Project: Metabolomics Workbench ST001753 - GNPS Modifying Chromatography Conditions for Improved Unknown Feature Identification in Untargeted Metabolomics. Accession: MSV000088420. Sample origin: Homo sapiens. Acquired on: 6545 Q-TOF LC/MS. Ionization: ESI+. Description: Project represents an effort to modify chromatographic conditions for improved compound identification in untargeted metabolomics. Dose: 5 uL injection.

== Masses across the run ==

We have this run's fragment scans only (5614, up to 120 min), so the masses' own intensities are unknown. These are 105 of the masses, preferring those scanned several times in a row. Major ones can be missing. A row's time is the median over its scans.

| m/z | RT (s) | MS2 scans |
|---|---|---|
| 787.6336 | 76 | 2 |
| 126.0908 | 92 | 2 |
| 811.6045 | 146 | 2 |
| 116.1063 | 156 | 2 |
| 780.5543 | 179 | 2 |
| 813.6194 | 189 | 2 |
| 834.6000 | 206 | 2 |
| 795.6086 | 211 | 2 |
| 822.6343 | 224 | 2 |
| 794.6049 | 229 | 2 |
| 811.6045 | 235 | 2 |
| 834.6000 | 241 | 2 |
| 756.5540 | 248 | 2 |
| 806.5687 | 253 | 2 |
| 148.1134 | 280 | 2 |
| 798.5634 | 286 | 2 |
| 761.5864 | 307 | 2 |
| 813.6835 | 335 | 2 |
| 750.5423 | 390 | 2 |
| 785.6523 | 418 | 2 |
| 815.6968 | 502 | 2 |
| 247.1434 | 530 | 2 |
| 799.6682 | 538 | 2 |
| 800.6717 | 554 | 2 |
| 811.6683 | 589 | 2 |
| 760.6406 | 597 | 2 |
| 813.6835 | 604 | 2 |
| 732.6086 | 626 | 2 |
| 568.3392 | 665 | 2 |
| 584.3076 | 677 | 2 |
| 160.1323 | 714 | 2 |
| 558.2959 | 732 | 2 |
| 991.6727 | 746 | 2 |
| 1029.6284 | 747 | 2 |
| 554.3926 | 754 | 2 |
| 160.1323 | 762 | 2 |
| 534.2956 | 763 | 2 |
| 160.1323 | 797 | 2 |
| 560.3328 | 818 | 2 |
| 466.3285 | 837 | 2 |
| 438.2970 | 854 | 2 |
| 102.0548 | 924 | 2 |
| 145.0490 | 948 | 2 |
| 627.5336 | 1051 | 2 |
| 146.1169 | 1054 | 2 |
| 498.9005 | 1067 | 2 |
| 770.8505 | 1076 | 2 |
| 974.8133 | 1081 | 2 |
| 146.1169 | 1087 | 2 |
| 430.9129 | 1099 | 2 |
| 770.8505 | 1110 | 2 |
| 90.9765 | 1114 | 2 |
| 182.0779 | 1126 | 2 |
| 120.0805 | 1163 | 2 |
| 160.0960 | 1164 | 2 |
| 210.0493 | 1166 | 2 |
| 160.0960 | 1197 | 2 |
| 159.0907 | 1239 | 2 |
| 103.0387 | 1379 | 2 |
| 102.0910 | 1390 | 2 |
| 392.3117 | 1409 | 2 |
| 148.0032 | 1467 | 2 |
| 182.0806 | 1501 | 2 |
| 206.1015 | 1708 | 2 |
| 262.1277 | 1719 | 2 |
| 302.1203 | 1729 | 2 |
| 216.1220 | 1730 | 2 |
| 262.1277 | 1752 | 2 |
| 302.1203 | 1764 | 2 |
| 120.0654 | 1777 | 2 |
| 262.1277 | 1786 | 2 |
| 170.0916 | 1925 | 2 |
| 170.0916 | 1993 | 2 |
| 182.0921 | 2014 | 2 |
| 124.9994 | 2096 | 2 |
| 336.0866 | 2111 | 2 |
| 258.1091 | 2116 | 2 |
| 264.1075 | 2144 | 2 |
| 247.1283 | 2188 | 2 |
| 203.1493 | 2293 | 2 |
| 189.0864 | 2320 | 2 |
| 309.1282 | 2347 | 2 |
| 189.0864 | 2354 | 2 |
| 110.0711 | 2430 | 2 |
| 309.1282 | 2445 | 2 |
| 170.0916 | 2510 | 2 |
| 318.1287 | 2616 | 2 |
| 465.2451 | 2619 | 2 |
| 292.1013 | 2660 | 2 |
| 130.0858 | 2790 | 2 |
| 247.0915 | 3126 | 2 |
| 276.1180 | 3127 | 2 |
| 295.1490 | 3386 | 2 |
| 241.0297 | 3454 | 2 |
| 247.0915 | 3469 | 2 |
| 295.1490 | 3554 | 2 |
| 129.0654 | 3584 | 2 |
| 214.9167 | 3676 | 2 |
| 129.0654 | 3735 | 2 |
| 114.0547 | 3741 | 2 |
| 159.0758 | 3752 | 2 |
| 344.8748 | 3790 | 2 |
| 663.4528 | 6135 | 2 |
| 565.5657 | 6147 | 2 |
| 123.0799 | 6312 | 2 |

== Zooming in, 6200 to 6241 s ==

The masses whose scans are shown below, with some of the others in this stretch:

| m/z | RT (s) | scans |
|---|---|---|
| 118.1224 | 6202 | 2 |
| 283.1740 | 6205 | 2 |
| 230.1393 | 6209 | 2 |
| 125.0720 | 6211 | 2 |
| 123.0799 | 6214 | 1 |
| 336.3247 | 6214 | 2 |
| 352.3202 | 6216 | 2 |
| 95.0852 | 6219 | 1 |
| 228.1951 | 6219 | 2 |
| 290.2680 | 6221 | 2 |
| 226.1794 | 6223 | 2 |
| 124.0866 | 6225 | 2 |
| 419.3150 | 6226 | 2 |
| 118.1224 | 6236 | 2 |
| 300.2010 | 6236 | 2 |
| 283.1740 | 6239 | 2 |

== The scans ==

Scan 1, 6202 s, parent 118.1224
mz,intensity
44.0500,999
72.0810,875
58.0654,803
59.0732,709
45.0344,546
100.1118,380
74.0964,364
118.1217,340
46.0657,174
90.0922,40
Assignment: Peaks explained: 72.0810 C4H10N+, 58.0654 C3H8N+, 44.0500 C2H6N+. N,N-Diethylethanolamine, C6H15NO, [M+H]+, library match (level 2). SMILES CCN(CC)CCO Regioisomers cannot be ruled out by MS2.

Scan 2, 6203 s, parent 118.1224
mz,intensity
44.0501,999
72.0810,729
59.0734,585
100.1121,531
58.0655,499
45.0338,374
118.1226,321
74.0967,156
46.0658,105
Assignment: Assigned ions: 72.0810 C4H10N+, 44.0501 C2H6N+. C6H15NO, seen as [M+H]+. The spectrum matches N,N-Diethylethanolamine, CCN(CC)CCO (MSI level 2). Belongs to Organic nitrogen compounds / Organonitrogen compounds.

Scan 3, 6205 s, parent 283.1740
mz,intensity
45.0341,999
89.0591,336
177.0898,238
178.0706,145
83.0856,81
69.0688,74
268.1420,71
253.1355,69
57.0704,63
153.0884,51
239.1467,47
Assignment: Assigned product ions: 239.1467 C10H23O6+, 89.0591 C4H9O2+, 83.0856 C6H11+, 69.0688 C5H9+, 57.0704 C4H9+, 45.0341 C2H5O+. Hexaethylene glycol, OCCOCCOCCOCCOCCOCCO or a close isomer (C12H26O7, [M+H]+). Confidence 0.91. Likely class: Organooxygen compounds.
Structure candidates for C12H26O7 [M+H]+, most likely first:
- 0.46 Hexaethylene glycol, OCCOCCOCCOCCOCCOCCO
- 0.54 other

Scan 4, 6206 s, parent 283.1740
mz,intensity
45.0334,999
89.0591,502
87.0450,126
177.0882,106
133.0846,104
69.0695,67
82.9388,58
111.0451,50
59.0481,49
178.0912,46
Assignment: Assigned ions: 89.0591 C4H9O2+, 45.0334 C2H5O+. Hexaethylene glycol, OCCOCCOCCOCCOCCOCCO or a close isomer (C12H26O7, [M+H]+). Confidence 0.93.
Structure candidates for C12H26O7 [M+H]+, most likely first:
- 0.47 Hexaethylene glycol, OCCOCCOCCOCCOCCOCCO
- 0.53 other

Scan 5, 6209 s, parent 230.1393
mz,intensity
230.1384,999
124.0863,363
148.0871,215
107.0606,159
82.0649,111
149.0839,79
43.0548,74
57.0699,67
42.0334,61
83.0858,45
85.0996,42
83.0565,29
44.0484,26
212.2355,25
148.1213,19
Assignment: Assigned ions: 148.0871 C8H10N3+, 124.0863 C6H10N3+, 107.0606 C6H7N2+, 82.0649 C5H8N+, 57.0699 C4H9+, 43.0548 C3H7+. Composition C12H16N5+; not identified further. Confidence 0.94. Likely class: Diazines.

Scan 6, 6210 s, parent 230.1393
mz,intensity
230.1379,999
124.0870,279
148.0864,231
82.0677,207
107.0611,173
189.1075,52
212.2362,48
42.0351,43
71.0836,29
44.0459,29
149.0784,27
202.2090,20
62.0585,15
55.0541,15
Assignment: Composition C12H16N5+; not identified further. Confidence 0.98. Likely class: Diazines. A better scan would help confirm this.

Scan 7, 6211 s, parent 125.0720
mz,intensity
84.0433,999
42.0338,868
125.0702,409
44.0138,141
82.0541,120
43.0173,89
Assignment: Assigned ions: 84.0433 C4H6NO+, 42.0338 C2H4N+. Composition C6H9N2O+; not identified further. Confidence 0.92.

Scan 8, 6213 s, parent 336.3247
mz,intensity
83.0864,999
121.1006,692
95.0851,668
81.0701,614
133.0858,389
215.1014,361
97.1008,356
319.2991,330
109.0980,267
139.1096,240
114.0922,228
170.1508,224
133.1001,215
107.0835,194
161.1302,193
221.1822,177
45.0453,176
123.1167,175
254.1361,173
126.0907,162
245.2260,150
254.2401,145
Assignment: Precursor loses NH3 to 319.2991. Fragment formulas: 121.1006 C9H13+, 95.0851 C7H11+, 83.0864 C6H11+, 81.0701 C6H9+. Tentatively the lipid FA 22:2 amide (C22H41NO, [M+H]+). Confidence 0.58.

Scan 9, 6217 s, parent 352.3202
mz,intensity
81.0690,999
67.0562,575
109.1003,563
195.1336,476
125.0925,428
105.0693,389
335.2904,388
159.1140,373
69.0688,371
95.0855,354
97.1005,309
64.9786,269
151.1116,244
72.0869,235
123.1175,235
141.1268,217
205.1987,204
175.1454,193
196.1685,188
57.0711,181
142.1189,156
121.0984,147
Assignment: Assigned ions: 109.1003 C8H13+, 81.0690 C6H9+. Composition C22H42NO2+; not identified further.

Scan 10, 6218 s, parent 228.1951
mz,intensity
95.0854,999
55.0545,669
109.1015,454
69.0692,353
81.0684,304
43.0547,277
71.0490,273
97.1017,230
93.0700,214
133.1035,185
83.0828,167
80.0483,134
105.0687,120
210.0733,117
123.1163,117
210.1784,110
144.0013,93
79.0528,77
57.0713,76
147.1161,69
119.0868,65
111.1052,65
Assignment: Assigned ions: 109.1015 C8H13+, 95.0854 C7H11+, 71.0490 C4H7O+, 69.0692 C5H9+, 55.0545 C4H7+, 43.0547 C3H7+. Composition C13H26NO2+; not identified further. Confidence 0.98.
Structure candidates for C13H25NO2 [M+H]+, most likely first:
- 0.18 13-aminotridec-8-enoic acid, NCCCCC=CCCCCCCC(=O)O
- 0.82 other

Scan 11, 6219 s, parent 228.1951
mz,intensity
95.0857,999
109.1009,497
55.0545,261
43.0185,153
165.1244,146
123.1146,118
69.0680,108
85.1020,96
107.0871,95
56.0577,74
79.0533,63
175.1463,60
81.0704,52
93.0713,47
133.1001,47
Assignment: Fragments: 109.1009 C8H13+, 95.0857 C7H11+. Composition C13H26NO2+; not identified further. Confidence 1.00.

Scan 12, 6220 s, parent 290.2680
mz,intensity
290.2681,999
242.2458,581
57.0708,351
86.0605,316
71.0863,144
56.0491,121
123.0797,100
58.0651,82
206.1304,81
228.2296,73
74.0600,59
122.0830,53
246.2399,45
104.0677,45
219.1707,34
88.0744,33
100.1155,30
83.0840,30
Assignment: Fragment formulas: 242.2458 C15H32NO+, 123.0797 C8H11O+, 86.0605 C4H8NO+, 71.0863 C5H11+, 57.0708 C4H9+, 56.0491 C3H6N+. Composition C16H36NO3+; not identified further. Confidence 0.95.

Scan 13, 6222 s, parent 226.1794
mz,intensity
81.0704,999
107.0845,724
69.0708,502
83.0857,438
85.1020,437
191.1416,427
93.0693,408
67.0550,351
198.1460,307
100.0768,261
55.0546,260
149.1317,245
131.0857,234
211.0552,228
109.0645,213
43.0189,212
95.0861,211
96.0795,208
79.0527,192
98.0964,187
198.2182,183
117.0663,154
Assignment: Precursor loses H2O + NH3 to 191.1416. Composition C13H24NO2+; not identified further. A better scan would help confirm this. Confidence 0.98.

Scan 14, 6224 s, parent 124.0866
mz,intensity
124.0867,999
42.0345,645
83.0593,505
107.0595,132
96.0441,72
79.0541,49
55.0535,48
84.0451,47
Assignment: Fragment formulas: 107.0595 C6H7N2+, 83.0593 C4H7N2+, 55.0535 C4H7+, 42.0345 C2H4N+. Composition C6H10N3+; not identified further. Confidence 1.00.

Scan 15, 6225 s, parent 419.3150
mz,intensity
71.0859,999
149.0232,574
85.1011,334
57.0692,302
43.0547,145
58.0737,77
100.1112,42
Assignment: Assigned ions: 149.0232 C8H5O3+, 85.1011 C6H13+, 71.0859 C5H11+. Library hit: Bis(3,5,5-trimethylhexyl) phthalate; C26H42O4; [M+H]+; CC(CCOC(=O)c1ccccc1C(=O)OCCC(C)CC(C)(C)C)CC(C)(C)C. Regioisomers cannot be ruled out by MS2.

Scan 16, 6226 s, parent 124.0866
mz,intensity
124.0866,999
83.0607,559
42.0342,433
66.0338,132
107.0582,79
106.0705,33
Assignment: Fragments: 83.0607 C4H7N2+, 66.0338 C4H4N+, 42.0342 C2H4N+. Composition C6H10N3+; not identified further. Confidence 1.00.

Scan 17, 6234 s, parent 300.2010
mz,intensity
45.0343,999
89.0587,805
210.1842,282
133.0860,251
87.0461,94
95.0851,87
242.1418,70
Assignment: Assigned product ions: 89.0587 C4H9O2+, 45.0343 C2H5O+. [M+NH4]+ of C12H26O7, probably Hexaethylene glycol, OCCOCCOCCOCCOCCOCCO. Confidence 0.89.
Structure candidates for C12H26O7 [M+NH4]+, most likely first:
- 0.89 Hexaethylene glycol, OCCOCCOCCOCCOCCOCCO
- 0.11 other

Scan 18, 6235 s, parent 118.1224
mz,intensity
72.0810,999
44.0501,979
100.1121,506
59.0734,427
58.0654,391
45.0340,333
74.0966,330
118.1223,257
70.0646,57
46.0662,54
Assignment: The precursor loses H2O (water) to 100.1121, C4H11N (diethylamine) to 45.0340. Neutral formula C6H15NO ([M+H]+); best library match N,N-Diethylethanolamine, SMILES CCN(CC)CCO. Isomers are not excluded.

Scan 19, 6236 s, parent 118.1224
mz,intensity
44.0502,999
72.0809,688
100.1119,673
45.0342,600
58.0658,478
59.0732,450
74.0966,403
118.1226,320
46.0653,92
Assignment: The precursor loses H2O (water) to 100.1119. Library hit: N,N-Diethylethanolamine; C6H15NO; [M+H]+; CCN(CC)CCO. Compound class: Organic nitrogen compounds / Organonitrogen compounds.

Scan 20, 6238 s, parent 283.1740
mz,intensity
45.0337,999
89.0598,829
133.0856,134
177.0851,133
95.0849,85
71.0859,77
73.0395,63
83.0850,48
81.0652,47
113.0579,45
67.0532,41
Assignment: Assigned ions: 89.0598 C4H9O2+, 45.0337 C2H5O+. Hexaethylene glycol, OCCOCCOCCOCCOCCOCCO or a close isomer (C12H26O7, [M+H]+). Confidence 0.94.
Structure candidates for C12H26O7 [M+H]+, most likely first:
- 0.47 Hexaethylene glycol, OCCOCCOCCOCCOCCOCCO
- 0.53 other

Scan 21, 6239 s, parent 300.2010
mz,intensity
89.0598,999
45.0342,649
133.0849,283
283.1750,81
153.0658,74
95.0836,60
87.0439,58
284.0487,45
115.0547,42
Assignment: Fragment formulas: 283.1750 C12H27O7+, 133.0849 C6H13O3+, 89.0598 C4H9O2+, 45.0342 C2H5O+. [M+NH4]+ of C12H26O7, probably Hexaethylene glycol, OCCOCCOCCOCCOCCOCCO. Confidence 0.90.
Structure candidates for C12H26O7 [M+NH4]+, most likely first:
- 0.90 Hexaethylene glycol, OCCOCCOCCOCCOCCOCCO
- 0.10 other

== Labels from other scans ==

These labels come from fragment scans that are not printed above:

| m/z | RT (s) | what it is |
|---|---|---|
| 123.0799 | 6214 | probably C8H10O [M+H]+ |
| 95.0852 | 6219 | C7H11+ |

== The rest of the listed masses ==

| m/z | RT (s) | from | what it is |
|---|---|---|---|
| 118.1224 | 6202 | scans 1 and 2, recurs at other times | putatively N,N-Diethylethanolamine, C6H15NO [M+H]+, usually a lab contaminant (perhaps background, or a peak's tail) |
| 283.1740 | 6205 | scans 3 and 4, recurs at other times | Hexaethylene glycol or an isomer, C12H26O7 [M+H]+, usually a lab contaminant (perhaps background, or a peak's tail) |
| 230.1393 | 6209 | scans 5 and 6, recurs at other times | C12H16N5+ (perhaps background, or a peak's tail) |
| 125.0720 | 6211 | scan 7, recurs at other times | C6H9N2O+ (perhaps background, or a peak's tail) |
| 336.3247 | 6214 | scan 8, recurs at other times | tentatively FA 22:2 amide, C22H41NO [M+H]+, usually a lab contaminant (perhaps background, or a peak's tail) |
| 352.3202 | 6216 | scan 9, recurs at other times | probably C22H42NO2+ (perhaps background, or a peak's tail) |
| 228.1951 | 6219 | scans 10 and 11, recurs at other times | C13H26NO2+ (perhaps background, or a peak's tail) |
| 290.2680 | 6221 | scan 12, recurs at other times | C16H36NO3+ (perhaps background, or a peak's tail) |
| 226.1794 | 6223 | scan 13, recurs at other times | probably C13H24NO2+ (perhaps background, or a peak's tail) |
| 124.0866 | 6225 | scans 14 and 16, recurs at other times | C6H10N3+ (perhaps background, or a peak's tail) |
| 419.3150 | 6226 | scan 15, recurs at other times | putatively Bis(3,5,5-trimethylhexyl) phthalate or an isomer, C26H42O4 [M+H]+, usually a lab contaminant (perhaps background, or a peak's tail) |
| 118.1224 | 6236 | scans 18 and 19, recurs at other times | putatively N,N-Diethylethanolamine, C6H15NO [M+H]+, usually a lab contaminant (perhaps background, or a peak's tail) |
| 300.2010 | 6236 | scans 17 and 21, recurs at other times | likely Hexaethylene glycol, C12H26O7 [M+NH4]+, usually a lab contaminant (perhaps background, or a peak's tail) |
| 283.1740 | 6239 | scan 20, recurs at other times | Hexaethylene glycol or an isomer, C12H26O7 [M+H]+, usually a lab contaminant (perhaps background, or a peak's tail) |